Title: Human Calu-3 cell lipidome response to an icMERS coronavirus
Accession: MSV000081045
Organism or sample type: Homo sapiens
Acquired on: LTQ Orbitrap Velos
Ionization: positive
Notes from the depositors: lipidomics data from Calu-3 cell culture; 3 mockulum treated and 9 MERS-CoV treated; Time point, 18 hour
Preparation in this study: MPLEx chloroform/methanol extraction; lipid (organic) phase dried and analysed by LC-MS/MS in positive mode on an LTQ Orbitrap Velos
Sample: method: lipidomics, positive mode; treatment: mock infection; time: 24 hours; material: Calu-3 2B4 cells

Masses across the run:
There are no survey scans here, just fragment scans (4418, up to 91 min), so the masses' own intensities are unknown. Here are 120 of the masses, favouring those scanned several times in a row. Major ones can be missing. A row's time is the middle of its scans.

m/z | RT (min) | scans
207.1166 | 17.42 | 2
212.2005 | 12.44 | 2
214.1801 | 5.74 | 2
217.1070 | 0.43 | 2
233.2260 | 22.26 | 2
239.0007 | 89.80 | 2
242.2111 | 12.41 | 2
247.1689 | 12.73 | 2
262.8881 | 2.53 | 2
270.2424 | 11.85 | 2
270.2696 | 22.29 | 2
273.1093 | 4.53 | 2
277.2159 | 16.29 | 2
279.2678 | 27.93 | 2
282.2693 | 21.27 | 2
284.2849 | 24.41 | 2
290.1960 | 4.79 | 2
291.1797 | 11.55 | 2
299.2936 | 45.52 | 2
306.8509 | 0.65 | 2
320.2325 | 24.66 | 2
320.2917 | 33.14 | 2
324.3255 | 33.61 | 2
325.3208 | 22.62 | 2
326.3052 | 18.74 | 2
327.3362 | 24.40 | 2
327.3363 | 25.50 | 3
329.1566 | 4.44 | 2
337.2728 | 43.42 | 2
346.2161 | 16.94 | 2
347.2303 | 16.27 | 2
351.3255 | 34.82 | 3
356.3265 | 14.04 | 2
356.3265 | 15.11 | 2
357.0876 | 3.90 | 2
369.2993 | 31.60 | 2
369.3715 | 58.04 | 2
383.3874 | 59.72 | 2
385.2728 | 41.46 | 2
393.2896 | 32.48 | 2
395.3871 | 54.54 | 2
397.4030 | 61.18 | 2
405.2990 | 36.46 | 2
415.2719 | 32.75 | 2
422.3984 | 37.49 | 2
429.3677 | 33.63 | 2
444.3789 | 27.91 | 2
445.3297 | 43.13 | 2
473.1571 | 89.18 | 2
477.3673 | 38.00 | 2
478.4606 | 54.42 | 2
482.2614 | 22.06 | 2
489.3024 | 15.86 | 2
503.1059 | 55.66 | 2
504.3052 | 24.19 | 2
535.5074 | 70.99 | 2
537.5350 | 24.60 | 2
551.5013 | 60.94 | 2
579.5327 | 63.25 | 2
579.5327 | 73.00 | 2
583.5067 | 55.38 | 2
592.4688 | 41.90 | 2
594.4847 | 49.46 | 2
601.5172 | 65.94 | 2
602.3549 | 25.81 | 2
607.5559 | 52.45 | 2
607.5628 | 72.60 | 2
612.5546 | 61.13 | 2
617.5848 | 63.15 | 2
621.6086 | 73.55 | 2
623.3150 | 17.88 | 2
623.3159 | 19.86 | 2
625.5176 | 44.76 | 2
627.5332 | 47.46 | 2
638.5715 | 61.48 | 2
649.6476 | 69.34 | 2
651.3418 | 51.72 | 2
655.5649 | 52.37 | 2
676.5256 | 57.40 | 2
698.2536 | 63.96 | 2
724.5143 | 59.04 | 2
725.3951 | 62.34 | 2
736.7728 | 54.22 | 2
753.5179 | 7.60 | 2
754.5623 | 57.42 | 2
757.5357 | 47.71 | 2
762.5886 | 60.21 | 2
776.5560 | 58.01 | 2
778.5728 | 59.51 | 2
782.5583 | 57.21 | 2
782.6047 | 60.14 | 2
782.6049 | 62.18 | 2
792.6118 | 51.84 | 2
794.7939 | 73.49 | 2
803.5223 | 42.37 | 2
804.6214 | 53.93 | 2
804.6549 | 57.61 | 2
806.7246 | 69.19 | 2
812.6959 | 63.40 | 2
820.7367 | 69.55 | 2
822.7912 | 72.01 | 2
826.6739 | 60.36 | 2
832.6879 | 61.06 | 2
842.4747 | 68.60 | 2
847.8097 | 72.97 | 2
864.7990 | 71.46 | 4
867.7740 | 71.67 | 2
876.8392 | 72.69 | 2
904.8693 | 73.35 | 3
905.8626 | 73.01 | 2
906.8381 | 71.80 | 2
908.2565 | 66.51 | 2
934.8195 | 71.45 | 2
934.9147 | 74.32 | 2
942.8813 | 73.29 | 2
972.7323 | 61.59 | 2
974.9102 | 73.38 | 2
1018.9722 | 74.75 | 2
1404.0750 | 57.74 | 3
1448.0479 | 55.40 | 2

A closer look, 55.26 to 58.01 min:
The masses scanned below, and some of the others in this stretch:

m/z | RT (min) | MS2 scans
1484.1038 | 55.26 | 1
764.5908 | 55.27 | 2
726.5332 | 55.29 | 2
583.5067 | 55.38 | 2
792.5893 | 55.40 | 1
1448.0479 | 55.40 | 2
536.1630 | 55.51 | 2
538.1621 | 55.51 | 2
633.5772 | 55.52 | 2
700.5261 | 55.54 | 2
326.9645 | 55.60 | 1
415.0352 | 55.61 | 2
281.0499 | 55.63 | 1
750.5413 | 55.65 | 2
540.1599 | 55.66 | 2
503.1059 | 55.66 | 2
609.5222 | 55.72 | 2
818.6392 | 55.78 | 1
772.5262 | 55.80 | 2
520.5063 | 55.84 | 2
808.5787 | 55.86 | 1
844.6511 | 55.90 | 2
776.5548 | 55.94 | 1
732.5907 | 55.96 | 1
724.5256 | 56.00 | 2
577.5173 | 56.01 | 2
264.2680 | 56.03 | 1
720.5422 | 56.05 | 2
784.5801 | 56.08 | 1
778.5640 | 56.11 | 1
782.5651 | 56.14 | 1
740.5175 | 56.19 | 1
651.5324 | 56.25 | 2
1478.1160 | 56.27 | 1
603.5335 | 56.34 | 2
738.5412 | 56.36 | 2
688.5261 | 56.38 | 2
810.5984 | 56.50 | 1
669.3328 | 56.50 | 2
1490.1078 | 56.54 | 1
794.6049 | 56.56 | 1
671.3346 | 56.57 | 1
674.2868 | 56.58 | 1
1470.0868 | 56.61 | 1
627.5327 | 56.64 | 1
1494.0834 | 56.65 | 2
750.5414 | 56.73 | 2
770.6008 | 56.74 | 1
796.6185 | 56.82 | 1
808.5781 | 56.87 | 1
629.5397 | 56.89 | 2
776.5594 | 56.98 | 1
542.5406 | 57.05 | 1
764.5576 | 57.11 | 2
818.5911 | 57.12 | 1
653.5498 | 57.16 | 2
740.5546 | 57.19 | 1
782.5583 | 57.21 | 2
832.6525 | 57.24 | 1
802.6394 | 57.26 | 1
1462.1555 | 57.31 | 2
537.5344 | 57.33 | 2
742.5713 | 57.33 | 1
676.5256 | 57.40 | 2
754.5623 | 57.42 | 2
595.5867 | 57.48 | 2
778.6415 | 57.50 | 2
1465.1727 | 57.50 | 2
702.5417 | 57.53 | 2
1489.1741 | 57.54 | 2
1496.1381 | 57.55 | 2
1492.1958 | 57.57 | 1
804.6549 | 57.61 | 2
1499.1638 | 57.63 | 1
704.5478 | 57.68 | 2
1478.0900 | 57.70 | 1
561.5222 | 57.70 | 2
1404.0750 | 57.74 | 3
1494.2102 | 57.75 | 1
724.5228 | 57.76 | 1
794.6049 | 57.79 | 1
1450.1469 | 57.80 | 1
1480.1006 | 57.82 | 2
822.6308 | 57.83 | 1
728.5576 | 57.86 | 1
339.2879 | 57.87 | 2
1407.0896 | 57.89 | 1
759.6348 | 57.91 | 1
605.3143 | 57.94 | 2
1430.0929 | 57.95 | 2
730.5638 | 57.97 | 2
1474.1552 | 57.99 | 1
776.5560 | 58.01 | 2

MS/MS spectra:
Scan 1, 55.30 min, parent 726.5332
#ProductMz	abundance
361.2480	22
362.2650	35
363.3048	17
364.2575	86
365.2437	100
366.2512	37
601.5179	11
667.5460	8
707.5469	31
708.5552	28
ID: Ion formula probably C41H75NO7P+. What was isolated is the M+2 isotope of that ion.

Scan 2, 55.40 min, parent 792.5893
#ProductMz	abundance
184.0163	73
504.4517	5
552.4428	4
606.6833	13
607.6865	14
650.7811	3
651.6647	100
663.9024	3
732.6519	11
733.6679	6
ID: Ion formula probably C46H83NO7P+. A better scan would help confirm this. Some main peaks are unassigned, so the spectrum may be mixed.

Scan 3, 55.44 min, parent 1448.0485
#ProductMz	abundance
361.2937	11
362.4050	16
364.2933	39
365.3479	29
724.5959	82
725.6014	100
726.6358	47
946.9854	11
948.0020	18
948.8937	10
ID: Ion formula probably C82H149N2O14P2+. This ion alone may not settle the call. Some main peaks are unassigned, so the spectrum may be mixed.

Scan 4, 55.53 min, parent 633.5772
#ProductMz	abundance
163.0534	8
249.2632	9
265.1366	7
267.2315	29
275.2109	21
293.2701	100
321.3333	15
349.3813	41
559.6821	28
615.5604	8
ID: Ion formula probably C41H77O4+. A better scan would help confirm this. Some main peaks are unassigned, so the spectrum may be mixed.

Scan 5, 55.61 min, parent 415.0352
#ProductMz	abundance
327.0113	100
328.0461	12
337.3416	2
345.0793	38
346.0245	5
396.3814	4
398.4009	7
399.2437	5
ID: Reads as inorganic or metal-containing ion. A better scan would help confirm this.

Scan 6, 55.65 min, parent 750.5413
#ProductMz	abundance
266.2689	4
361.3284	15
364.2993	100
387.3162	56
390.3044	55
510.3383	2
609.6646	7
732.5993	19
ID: Ion formula probably C43H77NO7P+. A better scan would help confirm this.
Assigned peaks: m/z 364.2993 C26H38N+

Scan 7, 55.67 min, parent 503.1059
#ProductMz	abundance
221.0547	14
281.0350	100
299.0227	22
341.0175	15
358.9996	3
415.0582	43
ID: Probably not a sample metabolite as such: nickel adduct ion, NiC15H31N3O10S+.

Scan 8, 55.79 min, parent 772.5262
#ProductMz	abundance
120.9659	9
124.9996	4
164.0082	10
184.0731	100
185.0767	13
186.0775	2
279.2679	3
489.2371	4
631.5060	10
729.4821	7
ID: Ion formula probably C43H76NNaO7P+. Class: Glycerophospholipids.
Assigned peaks: m/z 164.0082 C2H8NNaO4P+ | m/z 729.4821 C41H71NaO7P+ loss of C2H5N

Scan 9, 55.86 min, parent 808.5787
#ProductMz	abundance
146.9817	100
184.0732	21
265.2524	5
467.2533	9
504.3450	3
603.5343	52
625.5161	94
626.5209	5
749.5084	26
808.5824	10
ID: Ion formula C44H84NNaO8P+; adduct and structure open. Class: Glycerophospholipids.
Assigned peaks: m/z 146.9817 C2H5NaO4P+ | m/z 265.2524 C18H33O+ | m/z 467.2533 C23H41NaO6P+ | m/z 749.5084 C41H75NaO8P+ loss of C3H9N | m/z 808.5824 precursor

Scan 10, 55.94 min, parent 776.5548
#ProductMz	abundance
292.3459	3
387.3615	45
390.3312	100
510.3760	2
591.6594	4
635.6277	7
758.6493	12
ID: Ion formula probably C45H79NO7P+. A better scan would help confirm this.

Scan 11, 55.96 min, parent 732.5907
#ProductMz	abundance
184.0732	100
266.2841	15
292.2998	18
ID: Probably PC O-33:1, C41H82NO7P, as [M+H]+.
Assigned peaks: m/z 184.0732 C5H15NO4P+ | m/z 266.2841 C18H36N+ | m/z 292.2998 C20H38N+

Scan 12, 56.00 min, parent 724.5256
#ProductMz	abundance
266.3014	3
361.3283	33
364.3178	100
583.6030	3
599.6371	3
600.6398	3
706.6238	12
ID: Ion formula probably C41H75NO7P+. A better scan would help confirm this.

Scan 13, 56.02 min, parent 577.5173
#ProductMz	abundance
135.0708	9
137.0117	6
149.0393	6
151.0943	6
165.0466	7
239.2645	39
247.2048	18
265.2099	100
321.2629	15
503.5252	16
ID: Ion formula probably C37H69O4+. Some main peaks are unassigned, so the spectrum may be mixed.

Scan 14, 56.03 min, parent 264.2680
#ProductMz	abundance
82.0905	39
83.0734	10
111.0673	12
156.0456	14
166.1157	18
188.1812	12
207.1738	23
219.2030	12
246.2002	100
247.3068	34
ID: Ion formula probably C18H34N+. This ion alone may not settle the call. Some main peaks are unassigned, so the spectrum may be mixed.

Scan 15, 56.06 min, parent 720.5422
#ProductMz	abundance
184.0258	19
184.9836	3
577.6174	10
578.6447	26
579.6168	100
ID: Ion formula probably C39H77NO8P+. What was isolated is the M+2 isotope of that ion.

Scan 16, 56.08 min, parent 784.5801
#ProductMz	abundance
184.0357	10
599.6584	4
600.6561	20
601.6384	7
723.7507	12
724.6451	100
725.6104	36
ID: Ion formula probably C44H83NO8P+. A better scan would help confirm this. Some main peaks are unassigned, so the spectrum may be mixed.

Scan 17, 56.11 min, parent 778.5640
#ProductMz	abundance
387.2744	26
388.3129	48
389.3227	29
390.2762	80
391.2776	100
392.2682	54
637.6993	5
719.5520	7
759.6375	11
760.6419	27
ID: Ion formula probably C45H79NO7P+. What was isolated is the M+2 isotope of that ion.

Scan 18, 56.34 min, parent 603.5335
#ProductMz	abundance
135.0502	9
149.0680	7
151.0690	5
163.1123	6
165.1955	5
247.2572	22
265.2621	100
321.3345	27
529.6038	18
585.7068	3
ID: Ion formula C39H71O4+; adduct and structure open. A better scan would help confirm this. Some main peaks are unassigned, so the spectrum may be mixed.

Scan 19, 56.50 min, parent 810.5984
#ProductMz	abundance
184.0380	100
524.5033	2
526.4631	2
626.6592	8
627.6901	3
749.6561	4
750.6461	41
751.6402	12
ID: Ion formula probably C46H85NO8P+.

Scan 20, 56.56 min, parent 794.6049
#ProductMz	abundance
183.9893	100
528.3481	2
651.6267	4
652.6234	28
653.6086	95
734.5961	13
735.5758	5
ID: Ion formula probably C46H85NO7P+.

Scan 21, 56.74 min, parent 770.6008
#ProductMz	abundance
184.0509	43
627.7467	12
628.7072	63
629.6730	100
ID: Ion formula probably C44H85NO7P+. A better scan would help confirm this. Some main peaks are unassigned, so the spectrum may be mixed.

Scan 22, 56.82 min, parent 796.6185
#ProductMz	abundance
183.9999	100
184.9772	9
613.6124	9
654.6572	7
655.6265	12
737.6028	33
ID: Ion formula probably C46H87NO7P+. A better scan would help confirm this.
Assigned peaks: m/z 183.9999 C3H7NO6P+ | m/z 613.6124 C39H81O4+ | m/z 655.6265 C44H81NO2+•

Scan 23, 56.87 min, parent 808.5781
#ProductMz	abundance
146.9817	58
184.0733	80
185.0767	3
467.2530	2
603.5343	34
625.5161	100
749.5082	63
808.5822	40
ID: Ion formula probably C44H84NNaO8P+. Class: Glycerophospholipids.
Assigned peaks: m/z 146.9817 C2H5NaO4P+ | m/z 749.5082 C41H75NaO8P+ loss of C3H9N | m/z 808.5822 precursor

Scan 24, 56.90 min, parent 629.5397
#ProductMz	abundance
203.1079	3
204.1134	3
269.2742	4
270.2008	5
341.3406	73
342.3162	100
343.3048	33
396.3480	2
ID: Ion formula probably C41H71O4+. What was isolated is the M+2 isotope of that ion.

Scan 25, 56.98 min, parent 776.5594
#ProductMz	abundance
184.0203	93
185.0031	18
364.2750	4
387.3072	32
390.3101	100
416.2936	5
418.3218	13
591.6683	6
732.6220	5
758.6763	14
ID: Ion formula probably C45H79NO7P+. A better scan would help confirm this.

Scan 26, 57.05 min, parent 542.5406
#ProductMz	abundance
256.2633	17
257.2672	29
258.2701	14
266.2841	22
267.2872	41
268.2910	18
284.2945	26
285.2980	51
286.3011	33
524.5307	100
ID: Losses from the precursor: H2O to 524.5307.

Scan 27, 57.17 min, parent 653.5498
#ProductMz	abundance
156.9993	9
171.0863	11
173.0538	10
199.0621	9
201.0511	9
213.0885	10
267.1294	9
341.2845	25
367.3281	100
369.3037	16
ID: Ion formula C43H73O4+; adduct and structure open. A better scan would help confirm this. Some main peaks are unassigned, so the spectrum may be mixed.

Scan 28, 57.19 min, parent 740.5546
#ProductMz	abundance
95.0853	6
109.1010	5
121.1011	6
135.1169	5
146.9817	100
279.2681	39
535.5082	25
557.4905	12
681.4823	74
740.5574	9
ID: Tentatively the lipid PC O-32:1 (C40H80NO7P, [M+Na]+).
Assigned peaks: m/z 95.0853 C7H11+ | m/z 109.1010 C8H13+ | m/z 121.1011 C9H13+ | m/z 135.1169 C10H15+ | m/z 146.9817 C2H5NaO4P+ | m/z 279.2681 C19H35O+ | m/z 535.5082 C35H67O3+ | m/z 681.4823 C37H71NaO7P+ loss of C3H9N | m/z 740.5574 precursor

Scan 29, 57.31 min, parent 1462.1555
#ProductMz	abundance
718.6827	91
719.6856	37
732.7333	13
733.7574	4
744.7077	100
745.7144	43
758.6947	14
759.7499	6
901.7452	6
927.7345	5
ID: Ion formula probably C80H164N2NaO14P2+. This ion alone may not settle the call. Some main peaks are unassigned, so the spectrum may be mixed.

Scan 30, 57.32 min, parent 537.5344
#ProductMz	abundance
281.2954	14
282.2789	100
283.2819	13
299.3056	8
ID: Tentatively N-[2-(hexadecanoylamino)ethyl]hexadecanamide, CCCCCCCCCCCCCCCC(=O)NCCNC(=O)CCCCCCCCCCCCCCC or a related isomer (C34H68N2O2, [M+H]+). Class: Fatty Acyls.
Assigned peaks: m/z 281.2954 C18H37N2+ | m/z 282.2789 C18H36NO+ | m/z 299.3056 C18H39N2O+

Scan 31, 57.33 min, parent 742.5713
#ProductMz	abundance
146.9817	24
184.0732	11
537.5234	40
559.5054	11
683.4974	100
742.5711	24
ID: Ion formula probably C40H82NNaO7P+. Class: Glycerophospholipids.
Assigned peaks: m/z 146.9817 C2H5NaO4P+ | m/z 537.5234 C35H69O3+ | m/z 559.5054 C35H68NaO3+ | m/z 683.4974 C37H73NaO7P+ loss of C3H9N | m/z 742.5711 precursor

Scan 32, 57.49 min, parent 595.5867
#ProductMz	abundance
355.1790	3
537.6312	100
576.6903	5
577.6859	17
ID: Reads as inorganic or metal-containing ion.

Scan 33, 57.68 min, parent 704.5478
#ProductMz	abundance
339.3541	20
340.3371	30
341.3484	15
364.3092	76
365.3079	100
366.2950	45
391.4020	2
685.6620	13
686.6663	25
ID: Ion formula probably C39H77NO7P+. What was isolated is the M+2 isotope of that ion.

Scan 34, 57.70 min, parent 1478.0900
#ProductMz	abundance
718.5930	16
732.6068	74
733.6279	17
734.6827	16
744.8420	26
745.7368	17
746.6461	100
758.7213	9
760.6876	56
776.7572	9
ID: Ion formula probably C82H156N2NaO14P2+. This ion alone may not settle the call. Some main peaks are unassigned, so the spectrum may be mixed.

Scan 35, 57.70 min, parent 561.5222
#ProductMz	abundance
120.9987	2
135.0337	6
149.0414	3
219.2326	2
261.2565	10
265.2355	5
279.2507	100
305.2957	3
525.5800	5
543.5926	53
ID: Ion formula probably C37H69O3+. A better scan would help confirm this. Some main peaks are unassigned, so the spectrum may be mixed.

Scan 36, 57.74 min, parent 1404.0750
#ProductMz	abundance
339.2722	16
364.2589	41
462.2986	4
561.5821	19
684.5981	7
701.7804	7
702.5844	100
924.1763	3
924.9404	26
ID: Ion formula C78H153N2O14P2+; adduct and structure open. This ion alone may not settle the call. Some main peaks are unassigned, so the spectrum may be mixed.

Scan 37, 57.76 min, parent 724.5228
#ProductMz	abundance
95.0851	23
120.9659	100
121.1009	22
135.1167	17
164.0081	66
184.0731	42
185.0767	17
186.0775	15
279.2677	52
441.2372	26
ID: Ion formula C39H76NNaO7P+; adduct and structure open. Class: Glycerophospholipids.
Assigned peaks: m/z 95.0851 C7H11+ | m/z 121.1009 C9H13+ | m/z 135.1167 C10H15+ | m/z 164.0081 C2H8NNaO4P+ | m/z 279.2677 C19H35O+ | m/z 441.2372 C21H39NaO6P+

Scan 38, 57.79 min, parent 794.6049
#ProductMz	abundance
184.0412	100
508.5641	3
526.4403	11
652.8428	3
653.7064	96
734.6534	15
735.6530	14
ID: Ion formula probably C46H85NO7P+. Some main peaks are unassigned, so the spectrum may be mixed.

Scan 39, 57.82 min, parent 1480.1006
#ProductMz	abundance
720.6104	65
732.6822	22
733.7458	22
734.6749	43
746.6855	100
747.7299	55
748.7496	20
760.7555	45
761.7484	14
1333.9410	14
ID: Ion formula probably C84H157N2O14P2+. This ion alone may not settle the call. Some main peaks are unassigned, so the spectrum may be mixed.

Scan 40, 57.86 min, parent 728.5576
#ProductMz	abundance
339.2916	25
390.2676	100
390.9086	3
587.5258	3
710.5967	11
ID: Lipid PE O-36:3 (C41H78NO7P, [M+H]+); chains and positions are not fixed.
Assigned peaks: m/z 339.2916 C24H37N+•

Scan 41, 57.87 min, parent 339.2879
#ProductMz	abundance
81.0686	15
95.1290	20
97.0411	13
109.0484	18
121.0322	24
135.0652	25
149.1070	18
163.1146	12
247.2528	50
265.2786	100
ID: Ion formula C21H39O3+; adduct and structure open. A better scan would help confirm this. Some main peaks are unassigned, so the spectrum may be mixed.

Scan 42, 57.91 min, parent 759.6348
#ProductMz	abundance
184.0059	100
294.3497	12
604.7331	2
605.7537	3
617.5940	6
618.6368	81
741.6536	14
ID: Ion formula probably C43H88N2O6P+. A better scan would help confirm this.

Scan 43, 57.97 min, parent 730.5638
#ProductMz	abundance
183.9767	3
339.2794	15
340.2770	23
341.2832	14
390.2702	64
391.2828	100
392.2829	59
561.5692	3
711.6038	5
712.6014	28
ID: Probably PE O-36:3, C41H78NO7P, as [M+H]+. What was isolated is the M+2 isotope of that ion.

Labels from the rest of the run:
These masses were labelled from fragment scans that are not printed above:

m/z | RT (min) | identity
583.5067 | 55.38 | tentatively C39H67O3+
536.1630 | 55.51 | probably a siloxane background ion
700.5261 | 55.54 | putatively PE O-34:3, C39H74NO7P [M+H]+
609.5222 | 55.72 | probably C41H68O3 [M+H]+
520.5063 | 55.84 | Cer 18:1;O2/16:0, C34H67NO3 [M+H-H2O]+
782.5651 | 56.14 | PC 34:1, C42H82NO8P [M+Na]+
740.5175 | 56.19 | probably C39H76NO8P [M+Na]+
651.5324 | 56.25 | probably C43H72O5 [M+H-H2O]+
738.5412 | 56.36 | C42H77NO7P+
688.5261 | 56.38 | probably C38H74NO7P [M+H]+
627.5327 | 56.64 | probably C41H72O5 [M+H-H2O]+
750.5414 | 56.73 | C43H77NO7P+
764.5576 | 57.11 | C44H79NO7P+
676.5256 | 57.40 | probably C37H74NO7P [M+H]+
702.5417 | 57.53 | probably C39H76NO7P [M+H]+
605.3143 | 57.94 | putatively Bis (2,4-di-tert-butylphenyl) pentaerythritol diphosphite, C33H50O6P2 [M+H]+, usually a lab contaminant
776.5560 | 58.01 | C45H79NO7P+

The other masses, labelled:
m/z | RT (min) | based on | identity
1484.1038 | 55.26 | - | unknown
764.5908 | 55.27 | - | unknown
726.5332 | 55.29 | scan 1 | perhaps an isotope peak of C41H75NO7P+
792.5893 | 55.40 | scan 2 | tentatively C46H83NO7P+ (the spectrum may be mixed)
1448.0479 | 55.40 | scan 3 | tentatively C82H149N2O14P2+ (the spectrum may be mixed)
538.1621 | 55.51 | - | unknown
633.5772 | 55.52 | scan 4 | tentatively C41H77O4+ (the spectrum may be mixed)
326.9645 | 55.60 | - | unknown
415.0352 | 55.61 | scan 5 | probably an inorganic or metal-containing ion
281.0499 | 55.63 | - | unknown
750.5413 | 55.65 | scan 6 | tentatively C43H77NO7P+
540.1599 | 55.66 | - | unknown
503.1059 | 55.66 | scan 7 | probably a nickel adduct ion
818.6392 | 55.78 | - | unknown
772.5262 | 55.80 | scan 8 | tentatively C43H76NNaO7P+
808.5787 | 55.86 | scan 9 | C44H84NNaO8P+
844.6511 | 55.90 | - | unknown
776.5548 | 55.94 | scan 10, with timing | tentatively C45H79NO7P+, though it may just be [M+2Na-H]+ of the molecule that gives 732.5907 (likely PC O-33:1)
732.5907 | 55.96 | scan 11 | likely PC O-33:1, C41H82NO7P [M+H]+
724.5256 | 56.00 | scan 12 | tentatively C41H75NO7P+
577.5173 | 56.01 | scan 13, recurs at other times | tentatively C37H69O4+ (the spectrum may be mixed) (perhaps background, or a peak's tail)
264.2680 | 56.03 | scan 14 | tentatively C18H34N+ (the spectrum may be mixed)
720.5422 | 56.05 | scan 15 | perhaps an isotope peak of C39H77NO8P+
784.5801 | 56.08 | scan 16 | tentatively C44H83NO8P+ (the spectrum may be mixed)
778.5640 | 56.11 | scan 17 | perhaps an isotope peak of C45H79NO7P+
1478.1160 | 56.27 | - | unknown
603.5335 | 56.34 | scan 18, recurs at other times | probably C39H71O4+ (the spectrum may be mixed) (perhaps background, or a peak's tail)
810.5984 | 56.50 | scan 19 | tentatively C46H85NO8P+
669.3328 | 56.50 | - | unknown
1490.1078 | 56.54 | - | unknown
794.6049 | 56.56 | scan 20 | tentatively C46H85NO7P+
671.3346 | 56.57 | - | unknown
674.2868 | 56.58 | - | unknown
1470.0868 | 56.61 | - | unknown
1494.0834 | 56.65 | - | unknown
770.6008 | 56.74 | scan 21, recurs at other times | tentatively C44H85NO7P+ (the spectrum may be mixed) (perhaps background, or a peak's tail)
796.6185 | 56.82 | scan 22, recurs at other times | tentatively C46H87NO7P+ (perhaps background, or a peak's tail)
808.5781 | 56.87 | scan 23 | tentatively C44H84NNaO8P+
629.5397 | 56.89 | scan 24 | perhaps an isotope peak of C41H71O4+
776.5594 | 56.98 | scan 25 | tentatively C45H79NO7P+
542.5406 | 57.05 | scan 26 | unknown
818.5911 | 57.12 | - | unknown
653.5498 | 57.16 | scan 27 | probably C43H73O4+ (the spectrum may be mixed)
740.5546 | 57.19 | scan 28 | tentatively PC O-32:1, C40H80NO7P [M+Na]+
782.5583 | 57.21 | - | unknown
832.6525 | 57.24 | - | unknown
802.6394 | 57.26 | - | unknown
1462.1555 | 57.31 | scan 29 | tentatively C80H164N2NaO14P2+ (the spectrum may be mixed)
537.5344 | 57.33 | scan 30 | tentatively N-[2-(hexadecanoylamino)ethyl]hexadecanamide or an isomer, C34H68N2O2 [M+H]+, usually a lab contaminant
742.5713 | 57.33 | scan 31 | tentatively C40H82NNaO7P+
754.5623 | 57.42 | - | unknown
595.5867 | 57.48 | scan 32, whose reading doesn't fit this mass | unknown
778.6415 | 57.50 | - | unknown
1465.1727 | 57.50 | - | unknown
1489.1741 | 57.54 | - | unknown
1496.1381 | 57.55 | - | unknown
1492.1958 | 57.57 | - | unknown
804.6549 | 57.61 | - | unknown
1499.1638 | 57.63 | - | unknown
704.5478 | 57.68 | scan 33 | perhaps an isotope peak of C39H77NO7P+
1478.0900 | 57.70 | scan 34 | tentatively C82H156N2NaO14P2+ (the spectrum may be mixed)
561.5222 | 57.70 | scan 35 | tentatively C37H69O3+ (the spectrum may be mixed)
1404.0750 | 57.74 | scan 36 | probably C78H153N2O14P2+ (the spectrum may be mixed)
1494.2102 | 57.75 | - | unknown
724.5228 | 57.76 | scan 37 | C39H76NNaO7P+
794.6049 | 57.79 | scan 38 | tentatively C46H85NO7P+ (the spectrum may be mixed)
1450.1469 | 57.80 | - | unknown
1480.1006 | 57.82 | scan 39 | tentatively C84H157N2O14P2+ (the spectrum may be mixed)
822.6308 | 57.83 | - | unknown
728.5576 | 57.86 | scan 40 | PE O-36:3, C41H78NO7P [M+H]+
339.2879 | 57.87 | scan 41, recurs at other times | probably C21H39O3+ (the spectrum may be mixed) (perhaps background, or a peak's tail)
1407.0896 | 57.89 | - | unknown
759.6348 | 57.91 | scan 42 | tentatively C43H88N2O6P+
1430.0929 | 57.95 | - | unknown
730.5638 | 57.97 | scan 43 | perhaps an isotope peak of C41H79NO7P+
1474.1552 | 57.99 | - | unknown